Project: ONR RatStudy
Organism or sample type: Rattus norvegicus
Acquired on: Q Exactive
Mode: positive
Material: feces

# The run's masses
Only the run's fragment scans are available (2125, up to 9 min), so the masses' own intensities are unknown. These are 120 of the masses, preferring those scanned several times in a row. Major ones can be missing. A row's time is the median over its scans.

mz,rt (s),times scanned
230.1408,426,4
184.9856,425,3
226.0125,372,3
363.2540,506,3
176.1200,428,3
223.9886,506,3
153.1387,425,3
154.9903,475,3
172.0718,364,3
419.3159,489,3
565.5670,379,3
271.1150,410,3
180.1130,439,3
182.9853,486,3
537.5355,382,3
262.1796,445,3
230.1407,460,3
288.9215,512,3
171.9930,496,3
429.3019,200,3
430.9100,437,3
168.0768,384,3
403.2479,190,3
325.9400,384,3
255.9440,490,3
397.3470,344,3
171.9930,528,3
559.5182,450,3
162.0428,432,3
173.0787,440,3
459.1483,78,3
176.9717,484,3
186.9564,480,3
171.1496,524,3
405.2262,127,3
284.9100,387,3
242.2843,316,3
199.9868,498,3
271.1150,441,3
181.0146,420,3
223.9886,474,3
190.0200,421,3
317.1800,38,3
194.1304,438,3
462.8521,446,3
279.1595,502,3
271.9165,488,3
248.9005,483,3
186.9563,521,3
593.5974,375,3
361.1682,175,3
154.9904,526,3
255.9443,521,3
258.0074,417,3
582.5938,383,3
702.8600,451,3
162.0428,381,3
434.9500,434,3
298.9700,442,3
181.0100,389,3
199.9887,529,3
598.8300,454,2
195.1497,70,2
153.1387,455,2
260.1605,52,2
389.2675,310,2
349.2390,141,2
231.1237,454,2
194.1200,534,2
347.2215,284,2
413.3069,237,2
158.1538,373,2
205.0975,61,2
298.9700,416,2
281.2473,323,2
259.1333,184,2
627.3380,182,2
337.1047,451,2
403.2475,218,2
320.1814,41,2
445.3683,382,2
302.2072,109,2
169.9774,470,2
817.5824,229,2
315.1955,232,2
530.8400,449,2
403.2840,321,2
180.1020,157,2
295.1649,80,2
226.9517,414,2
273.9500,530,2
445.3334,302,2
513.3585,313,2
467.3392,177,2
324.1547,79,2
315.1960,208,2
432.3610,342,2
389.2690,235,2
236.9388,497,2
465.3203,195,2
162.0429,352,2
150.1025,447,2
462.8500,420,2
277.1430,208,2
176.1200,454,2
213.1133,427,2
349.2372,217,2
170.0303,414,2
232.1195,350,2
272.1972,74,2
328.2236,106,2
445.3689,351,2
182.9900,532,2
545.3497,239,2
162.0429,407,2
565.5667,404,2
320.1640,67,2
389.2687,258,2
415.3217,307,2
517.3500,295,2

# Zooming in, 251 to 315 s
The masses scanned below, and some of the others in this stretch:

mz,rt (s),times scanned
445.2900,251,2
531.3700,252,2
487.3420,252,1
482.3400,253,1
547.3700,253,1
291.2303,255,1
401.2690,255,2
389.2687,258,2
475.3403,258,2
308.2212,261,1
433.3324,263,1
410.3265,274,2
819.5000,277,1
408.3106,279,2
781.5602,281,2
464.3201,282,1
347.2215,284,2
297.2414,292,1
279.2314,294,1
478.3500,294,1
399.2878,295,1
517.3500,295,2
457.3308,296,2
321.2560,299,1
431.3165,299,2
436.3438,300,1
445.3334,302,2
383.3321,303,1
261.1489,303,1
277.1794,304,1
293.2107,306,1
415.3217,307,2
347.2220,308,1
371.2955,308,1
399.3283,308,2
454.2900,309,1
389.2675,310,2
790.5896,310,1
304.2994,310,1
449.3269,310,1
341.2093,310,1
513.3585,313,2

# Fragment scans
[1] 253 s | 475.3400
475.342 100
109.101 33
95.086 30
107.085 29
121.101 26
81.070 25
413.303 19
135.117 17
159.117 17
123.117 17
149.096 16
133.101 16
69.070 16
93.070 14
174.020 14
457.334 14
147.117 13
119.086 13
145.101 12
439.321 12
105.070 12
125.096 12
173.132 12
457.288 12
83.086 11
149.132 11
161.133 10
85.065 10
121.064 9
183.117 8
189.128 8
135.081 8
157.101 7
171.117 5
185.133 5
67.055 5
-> Likely formula C29H46O5 ([M+H]+, ion C29H47O5+). A better scan would help confirm this. Estimated probability 0.72.
Chance of each structure for C29H46O5 [M+H]+:
  16-Desacetylfusidic acid, CC(C)=CCCC(C(=O)O)=C1C(O)CC2(C)C1CC(O)C1C3(C)CCC(O)C(C)C3CCC12C, p=15%
  not listed, p=85%
Fragment ions:
  475.342 C29H47O5+ (precursor)
  457.334 C29H45O4+ (loss of H2O)
  439.321 C29H43O3+ (loss of 2 H2O)
  413.303 C27H41O3+ (loss of C2H6O2)
  189.128 C13H17O+
  185.133 C14H17+
  183.117 C14H15+
  173.132 C13H17+
  171.117 C13H15+
  161.133 C12H17+
  159.117 C12H15+
  157.101 C12H13+
  149.132 C11H17+
  149.096 C10H13O+
  147.117 C11H15+
  145.101 C11H13+
  135.117 C10H15+
  135.081 C9H11O+
  133.101 C10H13+
  125.096 C8H13O+
  123.117 C9H15+
  121.101 C9H13+
  121.064 C8H9O+
  119.086 C9H11+
  109.101 C8H13+
  107.085 C8H11+
  105.070 C8H9+
  95.086 C7H11+
  93.070 C7H9+
  85.065 C5H9O+
  83.086 C6H11+
  81.070 C6H9+
  69.070 C5H9+
  67.055 C5H7+

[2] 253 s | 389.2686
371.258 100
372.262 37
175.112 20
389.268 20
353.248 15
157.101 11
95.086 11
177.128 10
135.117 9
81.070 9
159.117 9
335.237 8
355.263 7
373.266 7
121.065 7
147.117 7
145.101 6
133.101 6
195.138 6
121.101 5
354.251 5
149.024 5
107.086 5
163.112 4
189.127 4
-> Likely formula C24H36O4 ([M+H]+, ion C24H37O4+). Estimated probability 0.82. Likely class: Steroids and steroid derivatives.
Chance of each structure for C24H36O4 [M+H]+:
  3beta-Hydroxy-11-oxo-5beta-chol-8-en-24-oic Acid, CC(CCC(=O)O)C1CCC2C3=C(C(=O)CC21C)C1(C)CCC(O)CC1CC3, p=8%
  CC(CCC(=O)O)C1CCC2C3=CC(=O)C4CC(O)CCC4(C)C3CCC21C (in silico), p=7%
  CC(CCC(=O)O)C1CCC2C3C(=O)CC4CCCCC4(C)C3C(=O)CC12C, p=4%
  not listed, p=81%
Fragment ions:
  389.268 C24H37O4+ (precursor)
  371.258 C24H35O3+ (loss of H2O)
  353.248 C24H33O2+ (loss of 2 H2O)
  335.237 C24H31O+ (loss of 3 H2O)
  195.138 C12H19O2+ (loss of C12H18O2)
  189.127 C13H17O+
  177.128 C12H17O+
  175.112 C12H15O+
  163.112 C11H15O+
  159.117 C12H15+
  157.101 C12H13+
  149.024 C8H5O3+
  147.117 C11H15+
  145.101 C11H13+
  135.117 C10H15+
  133.101 C10H13+
  121.101 C9H13+
  121.065 C8H9O+
  107.086 C8H11+
  95.086 C7H11+
  81.070 C6H9+

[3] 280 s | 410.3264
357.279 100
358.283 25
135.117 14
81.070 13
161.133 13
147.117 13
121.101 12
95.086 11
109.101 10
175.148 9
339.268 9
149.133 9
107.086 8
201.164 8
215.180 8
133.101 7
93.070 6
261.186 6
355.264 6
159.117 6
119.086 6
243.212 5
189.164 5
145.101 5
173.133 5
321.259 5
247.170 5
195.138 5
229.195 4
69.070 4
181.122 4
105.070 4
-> ChenoDeoxyCholic acid, C24H40O4, [M+NH4]+, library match (level 2). SMILES C1CC(C(C)CCC(=O)O)C2(C)CCC3C(C(O)CC4CC(O)CCC43C)C12 The spectrum does not separate it from Deoxycholic acid (CC(CCC(=O)O)C1CCC2C3CCC4CC(O)CCC4(C)C3CC(O)C12C). Class: Steroids and steroid derivatives.
Fragment ions:
  357.279 C24H37O2+ (loss of 2 H2O + NH3)
  339.268 C24H35O+
  321.259 C24H33+
  215.180 C16H23+
  201.164 C15H21+
  195.138 C12H19O2+
  189.164 C14H21+
  181.122 C11H17O2+
  175.148 C13H19+
  161.133 C12H17+
  159.117 C12H15+
  149.133 C11H17+
  147.117 C11H15+
  145.101 C11H13+
  135.117 C10H15+
  133.101 C10H13+
  121.101 C9H13+
  119.086 C9H11+
  109.101 C8H13+
  107.086 C8H11+
  105.070 C8H9+
  95.086 C7H11+
  93.070 C7H9+
  81.070 C6H9+
  69.070 C5H9+

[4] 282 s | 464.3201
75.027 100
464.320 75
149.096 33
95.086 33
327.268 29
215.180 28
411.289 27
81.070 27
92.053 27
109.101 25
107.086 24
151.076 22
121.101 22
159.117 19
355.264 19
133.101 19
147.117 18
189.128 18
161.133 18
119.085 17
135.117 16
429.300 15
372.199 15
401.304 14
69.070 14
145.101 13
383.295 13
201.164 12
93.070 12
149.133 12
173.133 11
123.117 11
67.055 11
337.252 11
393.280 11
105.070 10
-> Ion formula probably C27H46NO3S+. A better scan would help confirm this. Estimated probability 0.68.
Fragment ions:
  464.320 C27H46NO3S+ (precursor)
  401.304 C26H41O3+ (loss of CH5NS)
  383.295 C26H39O2+
  355.264 C24H35O2+
  337.252 C24H33O+
  327.268 C23H35O+ (loss of C4H11NO2S)
  215.180 C16H23+
  201.164 C15H21+
  189.128 C13H17O+
  173.133 C13H17+
  161.133 C12H17+
  159.117 C12H15+
  151.076 C9H11O2+
  149.133 C11H17+
  149.096 C10H13O+
  147.117 C11H15+
  145.101 C11H13+
  135.117 C10H15+
  133.101 C10H13+
  123.117 C9H15+
  121.101 C9H13+
  119.085 C9H11+
  109.101 C8H13+
  107.086 C8H11+
  105.070 C8H9+
  95.086 C7H11+
  93.070 C7H9+
  92.053 C3H10NS+
  81.070 C6H9+
  75.027 C3H7S+
  69.070 C5H9+
  67.055 C5H7+

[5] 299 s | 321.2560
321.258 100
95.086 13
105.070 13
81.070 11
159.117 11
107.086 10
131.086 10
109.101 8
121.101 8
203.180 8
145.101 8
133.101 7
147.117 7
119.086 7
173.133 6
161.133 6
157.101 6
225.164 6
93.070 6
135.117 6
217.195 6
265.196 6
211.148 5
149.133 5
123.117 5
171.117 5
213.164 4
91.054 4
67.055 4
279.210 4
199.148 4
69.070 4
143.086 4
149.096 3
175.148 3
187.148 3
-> Ion formula probably C24H33+. This spectrum alone may not be enough to confirm it. Estimated probability 0.59.
Chance of each structure for C24H36O2 [M+H-2H2O]+:
  CC12CCC(O)CC1=CC(O)C1C2CCC2(C)C(C3=CCCC3)CCC12, p=20%
  CC#CC(C)(O)C1CCC2C3CC=C4CC(O)CCC4(C)C3CCC21C, p=4%
  CC12CCC(C3=CCCC3)CC1=CC(O)C1C2CCC2(C)C(O)CCC12, p=4%
  not listed, p=72%
Fragment ions:
  321.258 C24H33+ (precursor)
  279.210 C21H27+ (loss of C3H6)
  265.196 C20H25+ (loss of C4H8)
  225.164 C17H21+ (loss of C7H12)
  217.195 C16H25+ (loss of C8H8)
  213.164 C16H21+ (loss of C8H12)
  211.148 C16H19+ (loss of C8H14)
  203.180 C15H23+ (loss of C9H10)
  199.148 C15H19+ (loss of C9H14)
  187.148 C14H19+ (loss of C10H14)
  175.148 C13H19+ (loss of C11H14)
  173.133 C13H17+ (loss of C11H16)
  171.117 C13H15+ (loss of C11H18)
  161.133 C12H17+ (loss of C12H16)
  159.117 C12H15+ (loss of C12H18)
  157.101 C12H13+ (loss of C12H20)
  149.133 C11H17+ (loss of C13H16)
  147.117 C11H15+ (loss of C13H18)
  145.101 C11H13+ (loss of C13H20)
  143.086 C11H11+ (loss of C13H22)
  135.117 C10H15+ (loss of C14H18)
  133.101 C10H13+ (loss of C14H20)
  131.086 C10H11+ (loss of C14H22)
  123.117 C9H15+ (loss of C15H18)
  121.101 C9H13+
  119.086 C9H11+
  109.101 C8H13+
  107.086 C8H11+
  105.070 C8H9+
  95.086 C7H11+
  93.070 C7H9+
  91.054 C7H7+
  81.070 C6H9+
  69.070 C5H9+
  67.055 C5H7+

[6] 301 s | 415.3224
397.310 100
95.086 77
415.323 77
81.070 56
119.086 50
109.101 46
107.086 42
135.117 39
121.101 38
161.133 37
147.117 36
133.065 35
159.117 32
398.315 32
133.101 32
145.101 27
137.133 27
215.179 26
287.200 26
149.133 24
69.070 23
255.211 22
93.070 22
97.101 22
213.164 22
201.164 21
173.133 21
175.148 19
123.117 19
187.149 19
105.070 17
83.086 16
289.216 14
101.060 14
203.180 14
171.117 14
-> Ion formula C27H43O3+; adduct and structure open. Estimated probability 1.00.
Fragment ions:
  415.323 C27H43O3+ (precursor)
  397.310 C27H41O2+ (loss of H2O)
  289.216 C19H29O2+ (loss of C8H14O)
  287.200 C19H27O2+ (loss of C8H16O)
  255.211 C19H27+ (loss of C8H16O3)
  215.179 C16H23+
  213.164 C16H21+
  203.180 C15H23+
  201.164 C15H21+
  187.149 C14H19+
  175.148 C13H19+
  173.133 C13H17+
  171.117 C13H15+
  161.133 C12H17+
  159.117 C12H15+
  149.133 C11H17+
  147.117 C11H15+
  145.101 C11H13+
  137.133 C10H17+
  135.117 C10H15+
  133.101 C10H13+
  133.065 C9H9O+
  123.117 C9H15+
  121.101 C9H13+
  119.086 C9H11+
  109.101 C8H13+
  107.086 C8H11+
  105.070 C8H9+
  101.060 C5H9O2+
  97.101 C7H13+
  95.086 C7H11+
  93.070 C7H9+
  83.086 C6H11+
  81.070 C6H9+
  69.070 C5H9+

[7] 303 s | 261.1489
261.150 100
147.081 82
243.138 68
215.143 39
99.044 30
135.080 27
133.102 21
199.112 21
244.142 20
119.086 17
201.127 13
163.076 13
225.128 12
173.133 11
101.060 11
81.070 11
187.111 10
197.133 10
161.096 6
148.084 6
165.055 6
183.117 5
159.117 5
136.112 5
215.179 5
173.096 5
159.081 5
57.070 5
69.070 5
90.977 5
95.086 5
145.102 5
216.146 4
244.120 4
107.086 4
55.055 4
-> Ion formula C16H21O3+; adduct and structure open. Estimated probability 1.00.
Fragment ions:
  261.150 C16H21O3+ (precursor)
  243.138 C16H19O2+ (loss of H2O)
  225.128 C16H17O+ (loss of 2 H2O)
  215.143 C15H19O+ (loss of CH2O2)
  201.127 C14H17O+ (loss of C2H4O2)
  199.112 C14H15O+ (loss of C2H6O2)
  197.133 C15H17+ (loss of CH2O2 + H2O)
  187.111 C13H15O+ (loss of C3H6O2)
  183.117 C14H15+ (loss of C2H6O3)
  173.133 C13H17+ (loss of C3H4O3)
  173.096 C12H13O+ (loss of C4H8O2)
  165.055 C9H9O3+ (loss of C7H12)
  163.076 C10H11O2+ (loss of C6H10O)
  161.096 C11H13O+ (loss of C5H8O2)
  159.117 C12H15+ (loss of C4H6O3)
  159.081 C11H11O+ (loss of C5H10O2)
  147.081 C10H11O+ (loss of C6H10O2)
  145.102 C11H13+ (loss of C5H8O3)
  135.080 C9H11O+ (loss of C7H10O2)
  133.102 C10H13+ (loss of C6H8O3)
  119.086 C9H11+ (loss of C7H10O3)
  107.086 C8H11+ (loss of C8H10O3)
  101.060 C5H9O2+ (loss of C11H12O)
  99.044 C5H7O2+ (loss of C11H14O)
  95.086 C7H11+ (loss of C9H10O3)
  81.070 C6H9+ (loss of C10H12O3)
  69.070 C5H9+ (loss of C11H12O3)
  57.070 C4H9+
  55.055 C4H7+

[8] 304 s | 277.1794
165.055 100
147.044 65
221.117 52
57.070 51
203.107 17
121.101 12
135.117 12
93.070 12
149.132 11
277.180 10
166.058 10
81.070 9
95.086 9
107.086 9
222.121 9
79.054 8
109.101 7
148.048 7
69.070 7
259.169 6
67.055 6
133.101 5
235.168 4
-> Ion formula C17H25O3+; adduct and structure open. Estimated probability 1.00. Likely class: Cinnamic acids and derivatives.
Fragment ions:
  277.180 C17H25O3+ (precursor)
  259.169 C17H23O2+ (loss of H2O)
  235.168 C15H23O2+ (loss of C2H2O)
  221.117 C13H17O3+ (loss of C4H8)
  203.107 C13H15O2+ (loss of C4H10O)
  165.055 C9H9O3+ (loss of C8H16)
  149.132 C11H17+ (loss of C6H8O3)
  147.044 C9H7O2+ (loss of C8H18O)
  135.117 C10H15+ (loss of C7H10O3)
  133.101 C10H13+ (loss of C7H12O3)
  121.101 C9H13+ (loss of C8H12O3)
  109.101 C8H13+ (loss of C9H12O3)
  107.086 C8H11+ (loss of C9H14O3)
  95.086 C7H11+ (loss of C10H14O3)
  93.070 C7H9+ (loss of C10H16O3)
  81.070 C6H9+ (loss of C11H16O3)
  79.054 C6H7+ (loss of C11H18O3)
  69.070 C5H9+
  67.055 C5H7+
  57.070 C4H9+

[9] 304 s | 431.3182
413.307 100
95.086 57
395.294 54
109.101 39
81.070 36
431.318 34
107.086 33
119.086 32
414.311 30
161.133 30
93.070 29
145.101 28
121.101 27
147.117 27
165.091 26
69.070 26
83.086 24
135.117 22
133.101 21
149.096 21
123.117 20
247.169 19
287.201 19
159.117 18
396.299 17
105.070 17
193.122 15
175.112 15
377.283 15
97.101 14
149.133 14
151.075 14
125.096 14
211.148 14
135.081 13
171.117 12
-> Ion formula C27H43O4+; adduct and structure open. Estimated probability 1.00. Likely class: Steroids and steroid derivatives.
Fragment ions:
  431.318 C27H43O4+ (precursor)
  413.307 C27H41O3+ (loss of H2O)
  395.294 C27H39O2+ (loss of 2 H2O)
  377.283 C27H37O+ (loss of 3 H2O)
  287.201 C19H27O2+ (loss of C8H16O2)
  247.169 C16H23O2+ (loss of C11H20O2)
  211.148 C16H19+
  193.122 C12H17O2+
  175.112 C12H15O+
  171.117 C13H15+
  165.091 C10H13O2+
  161.133 C12H17+
  159.117 C12H15+
  151.075 C9H11O2+
  149.133 C11H17+
  149.096 C10H13O+
  147.117 C11H15+
  145.101 C11H13+
  135.117 C10H15+
  135.081 C9H11O+
  133.101 C10H13+
  125.096 C8H13O+
  123.117 C9H15+
  121.101 C9H13+
  119.086 C9H11+
  109.101 C8H13+
  107.086 C8H11+
  105.070 C8H9+
  97.101 C7H13+
  95.086 C7H11+
  93.070 C7H9+
  83.086 C6H11+
  81.070 C6H9+
  69.070 C5H9+

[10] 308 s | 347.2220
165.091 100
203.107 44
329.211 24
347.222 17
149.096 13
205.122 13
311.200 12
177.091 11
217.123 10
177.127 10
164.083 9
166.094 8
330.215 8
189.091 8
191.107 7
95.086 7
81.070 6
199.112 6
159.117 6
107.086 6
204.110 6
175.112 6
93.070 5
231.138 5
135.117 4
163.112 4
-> Likely formula C21H30O4 ([M+H]+, ion C21H31O4+). Estimated probability 0.96.
Chance of each structure for C21H30O4 [M+H]+:
  Cc1c(C)c2c(c(C)c1O)C=CC(C)(CCCC(C)CCC(=O)O)O2 (in silico), p=13%
  not listed, p=87%
Fragment ions:
  347.222 C21H31O4+ (precursor)
  329.211 C21H29O3+ (loss of H2O)
  311.200 C21H27O2+ (loss of 2 H2O)
  231.138 C15H19O2+ (loss of C6H12O2)
  217.123 C14H17O2+ (loss of C7H14O2)
  205.122 C13H17O2+ (loss of C8H14O2)
  203.107 C13H15O2+ (loss of C8H16O2)
  199.112 C14H15O+ (loss of C7H16O3)
  191.107 C12H15O2+ (loss of C9H16O2)
  189.091 C12H13O2+ (loss of C9H18O2)
  177.127 C12H17O+ (loss of C9H14O3)
  177.091 C11H13O2+ (loss of C10H18O2)
  175.112 C12H15O+ (loss of C9H16O3)
  165.091 C10H13O2+ (loss of C11H18O2)
  163.112 C11H15O+ (loss of C10H16O3)
  159.117 C12H15+ (loss of C9H16O4)
  149.096 C10H13O+ (loss of C11H18O3)
  135.117 C10H15+
  107.086 C8H11+
  95.086 C7H11+
  93.070 C7H9+
  81.070 C6H9+

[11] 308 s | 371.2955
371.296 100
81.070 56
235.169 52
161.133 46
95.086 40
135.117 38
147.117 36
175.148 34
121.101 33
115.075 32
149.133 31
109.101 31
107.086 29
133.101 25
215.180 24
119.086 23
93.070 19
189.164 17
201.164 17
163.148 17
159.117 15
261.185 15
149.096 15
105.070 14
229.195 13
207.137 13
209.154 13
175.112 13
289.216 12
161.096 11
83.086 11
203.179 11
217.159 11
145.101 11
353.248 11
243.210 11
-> Ion formula C25H39O2+; adduct and structure open. Estimated probability 1.00. Likely class: Steroids and steroid derivatives.
Fragment ions:
  371.296 C25H39O2+ (precursor)
  289.216 C19H29O2+ (loss of C6H10)
  261.185 C17H25O2+ (loss of C8H14)
  243.210 C18H27+ (loss of C7H12O2)
  235.169 C15H23O2+ (loss of C10H16)
  229.195 C17H25+ (loss of C8H14O2)
  217.159 C15H21O+ (loss of C10H18O)
  215.180 C16H23+ (loss of C9H16O2)
  209.154 C13H21O2+ (loss of C12H18)
  207.137 C13H19O2+ (loss of C12H20)
  203.179 C15H23+ (loss of C10H16O2)
  201.164 C15H21+ (loss of C10H18O2)
  189.164 C14H21+ (loss of C11H18O2)
  175.148 C13H19+ (loss of C12H20O2)
  175.112 C12H15O+ (loss of C13H24O)
  163.148 C12H19+
  161.133 C12H17+
  161.096 C11H13O+
  159.117 C12H15+
  149.133 C11H17+
  149.096 C10H13O+
  147.117 C11H15+
  145.101 C11H13+
  135.117 C10H15+
  133.101 C10H13+
  121.101 C9H13+
  119.086 C9H11+
  115.075 C6H11O2+
  109.101 C8H13+
  107.086 C8H11+
  105.070 C8H9+
  95.086 C7H11+
  93.070 C7H9+
  83.086 C6H11+
  81.070 C6H9+

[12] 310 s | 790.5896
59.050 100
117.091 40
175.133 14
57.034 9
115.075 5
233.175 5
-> Likely CC(O)COC(C)COC(C)COC(C)COC(C)COC(C)COC(C)COC(C)COC(C)COC(C)COC(C)COC(C)COC(C)CO (C39H80O14, [M+NH4]+). Estimated probability 0.77. Likely class: Organooxygen compounds.
Chance of each structure for C39H80O14 [M+NH4]+:
  CC(O)COC(C)COC(C)COC(C)COC(C)COC(C)COC(C)COC(C)COC(C)COC(C)COC(C)COC(C)COC(C)CO, p=77%
  not listed, p=23%
Fragment ions:
  233.175 C12H25O4+
  175.133 C9H19O3+
  117.091 C6H13O2+
  115.075 C6H11O2+
  59.050 C3H7O+
  57.034 C3H5O+

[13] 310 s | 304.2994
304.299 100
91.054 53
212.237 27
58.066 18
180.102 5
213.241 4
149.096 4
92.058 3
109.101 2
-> [M]+ of C21H38N; a weak lead is Benzododecinium, CCCCCCCCCCCC[N+](C)(C)Cc1ccccc1 or something close to it. Estimated probability 0.65. Likely class: Benzene and substituted derivatives.
Fragment ions:
  304.299 C21H38N+ (precursor)
  212.237 C14H30N+ (loss of C7H8)
  109.101 C8H13+ (loss of C13H25N)
  91.054 C7H7+
  58.066 C3H8N+

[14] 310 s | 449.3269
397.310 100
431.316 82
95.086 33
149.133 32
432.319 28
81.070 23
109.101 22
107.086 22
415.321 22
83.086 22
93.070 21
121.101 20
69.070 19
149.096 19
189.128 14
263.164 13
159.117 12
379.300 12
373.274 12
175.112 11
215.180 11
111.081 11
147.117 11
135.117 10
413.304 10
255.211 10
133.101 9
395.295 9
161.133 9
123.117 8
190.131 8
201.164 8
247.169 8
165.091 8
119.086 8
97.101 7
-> Ion formula C27H45O5+; adduct and structure open. Another ion of the same compound would help confirm this. Estimated probability 0.94.
Fragment ions:
  431.316 C27H43O4+ (loss of H2O)
  413.304 C27H41O3+ (loss of 2 H2O)
  395.295 C27H39O2+ (loss of 3 H2O)
  373.274 C24H37O3+ (loss of C3H8O2)
  263.164 C16H23O3+ (loss of C11H22O2)
  255.211 C19H27+ (loss of C8H18O5)
  247.169 C16H23O2+
  215.180 C16H23+
  201.164 C15H21+
  189.128 C13H17O+
  175.112 C12H15O+
  165.091 C10H13O2+
  161.133 C12H17+
  159.117 C12H15+
  149.133 C11H17+
  149.096 C10H13O+
  147.117 C11H15+
  135.117 C10H15+
  133.101 C10H13+
  123.117 C9H15+
  121.101 C9H13+
  119.086 C9H11+
  111.081 C7H11O+
  109.101 C8H13+
  107.086 C8H11+
  97.101 C7H13+
  95.086 C7H11+
  93.070 C7H9+
  83.086 C6H11+
  81.070 C6H9+
  69.070 C5H9+

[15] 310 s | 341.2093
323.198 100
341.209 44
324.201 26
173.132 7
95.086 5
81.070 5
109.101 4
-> Likely formula C20H30O3 ([M+Na]+, ion C20H30NaO3+). Estimated probability 0.87.
Chance of each structure for C20H30O3 [M+Na]+:
  12-Hydroxyabietic acid, CC(C)C1=CC2=CCC3C(C)(C(=O)O)CCCC3(C)C2CC1O, p=6%
  (Ent-7alpha)-7-Hydroxy-8(14),15-pimaradien-19-oic acid, C=CC1(C)C=C2C(O)CC3C(C)(C(=O)O)CCCC3(C)C2CC1, p=6%
  not listed, p=88%
Fragment ions:
  341.209 C20H30NaO3+ (precursor)
  323.198 C20H28NaO2+ (loss of H2O)
  173.132 C13H17+ (loss of C7H13NaO3)
  109.101 C8H13+
  95.086 C7H11+
  81.070 C6H9+

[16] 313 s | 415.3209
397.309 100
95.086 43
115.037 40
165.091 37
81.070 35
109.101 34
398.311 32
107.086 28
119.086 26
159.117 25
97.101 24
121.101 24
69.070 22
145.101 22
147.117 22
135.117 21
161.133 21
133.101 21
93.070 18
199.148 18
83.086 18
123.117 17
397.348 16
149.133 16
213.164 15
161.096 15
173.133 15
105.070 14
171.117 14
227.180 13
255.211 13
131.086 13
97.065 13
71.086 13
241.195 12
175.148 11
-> Ion formula C27H43O3+; adduct and structure open. Estimated probability 0.99. Likely class: Steroids and steroid derivatives.
Fragment ions:
  397.309 C27H41O2+ (loss of H2O)
  255.211 C19H27+ (loss of C8H16O3)
  241.195 C18H25+ (loss of C9H18O3)
  227.180 C17H23+ (loss of C10H20O3)
  213.164 C16H21+
  199.148 C15H19+
  175.148 C13H19+
  173.133 C13H17+
  171.117 C13H15+
  165.091 C10H13O2+
  161.133 C12H17+
  161.096 C11H13O+
  159.117 C12H15+
  149.133 C11H17+
  147.117 C11H15+
  145.101 C11H13+
  135.117 C10H15+
  133.101 C10H13+
  131.086 C10H11+
  123.117 C9H15+
  121.101 C9H13+
  119.086 C9H11+
  109.101 C8H13+
  107.086 C8H11+
  105.070 C8H9+
  97.101 C7H13+
  97.065 C6H9O+
  95.086 C7H11+
  93.070 C7H9+
  83.086 C6H11+
  81.070 C6H9+
  71.086 C5H11+
  69.070 C5H9+

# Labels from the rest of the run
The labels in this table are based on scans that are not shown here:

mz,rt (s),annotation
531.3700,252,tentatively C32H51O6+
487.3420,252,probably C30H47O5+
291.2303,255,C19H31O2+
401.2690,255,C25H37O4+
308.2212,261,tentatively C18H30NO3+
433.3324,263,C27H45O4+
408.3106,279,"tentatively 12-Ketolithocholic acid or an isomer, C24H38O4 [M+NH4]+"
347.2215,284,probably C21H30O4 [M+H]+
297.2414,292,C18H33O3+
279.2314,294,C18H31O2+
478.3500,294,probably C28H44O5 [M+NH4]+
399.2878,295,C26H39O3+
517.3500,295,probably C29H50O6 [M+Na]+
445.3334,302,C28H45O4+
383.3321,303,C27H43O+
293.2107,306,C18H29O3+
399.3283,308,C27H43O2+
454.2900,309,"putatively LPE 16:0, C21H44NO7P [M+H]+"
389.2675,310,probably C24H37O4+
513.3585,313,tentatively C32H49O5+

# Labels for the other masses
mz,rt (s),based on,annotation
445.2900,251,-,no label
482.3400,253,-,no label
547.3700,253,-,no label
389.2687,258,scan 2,probably C24H36O4 [M+H]+
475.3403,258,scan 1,probably C29H46O5 [M+H]+
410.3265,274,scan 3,"putatively ChenoDeoxyCholic acid or an isomer, C24H40O4 [M+NH4]+"
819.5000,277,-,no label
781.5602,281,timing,probably [2M+H]+ of the molecule that gives 408.3106 (tentatively 12-Ketolithocholic acid or an isomer)
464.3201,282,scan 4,tentatively C27H46NO3S+
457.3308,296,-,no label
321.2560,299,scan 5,tentatively C24H33+
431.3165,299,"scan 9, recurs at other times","C27H43O4+ (perhaps background, or a peak's tail)"
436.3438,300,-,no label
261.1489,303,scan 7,C16H21O3+
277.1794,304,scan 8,C17H25O3+
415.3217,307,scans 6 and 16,C27H43O3+
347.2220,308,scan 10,probably C21H30O4 [M+H]+
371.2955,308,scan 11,C25H39O2+
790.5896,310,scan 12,"likely CC(O)COC(C)COC(C)COC(C)COC(C)COC(C)COC(C)COC(C)COC(C)COC(C)COC(C)COC(C)COC(C)CO, C39H80O14 [M+NH4]+, usually a lab contaminant"
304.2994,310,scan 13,"tentatively Benzododecinium or an isomer, C21H38N [M]+, usually a lab contaminant"
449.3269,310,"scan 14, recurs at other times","probably C27H45O5+ (perhaps background, or a peak's tail)"
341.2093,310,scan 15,probably C20H30O3 [M+Na]+

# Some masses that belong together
- At 279 s, 2 masses probably come from one molecule, tentatively 12-Ketolithocholic acid or an isomer (C24H38O4): 408.3106 [M+NH4]+ and 781.5602 [2M+H]+.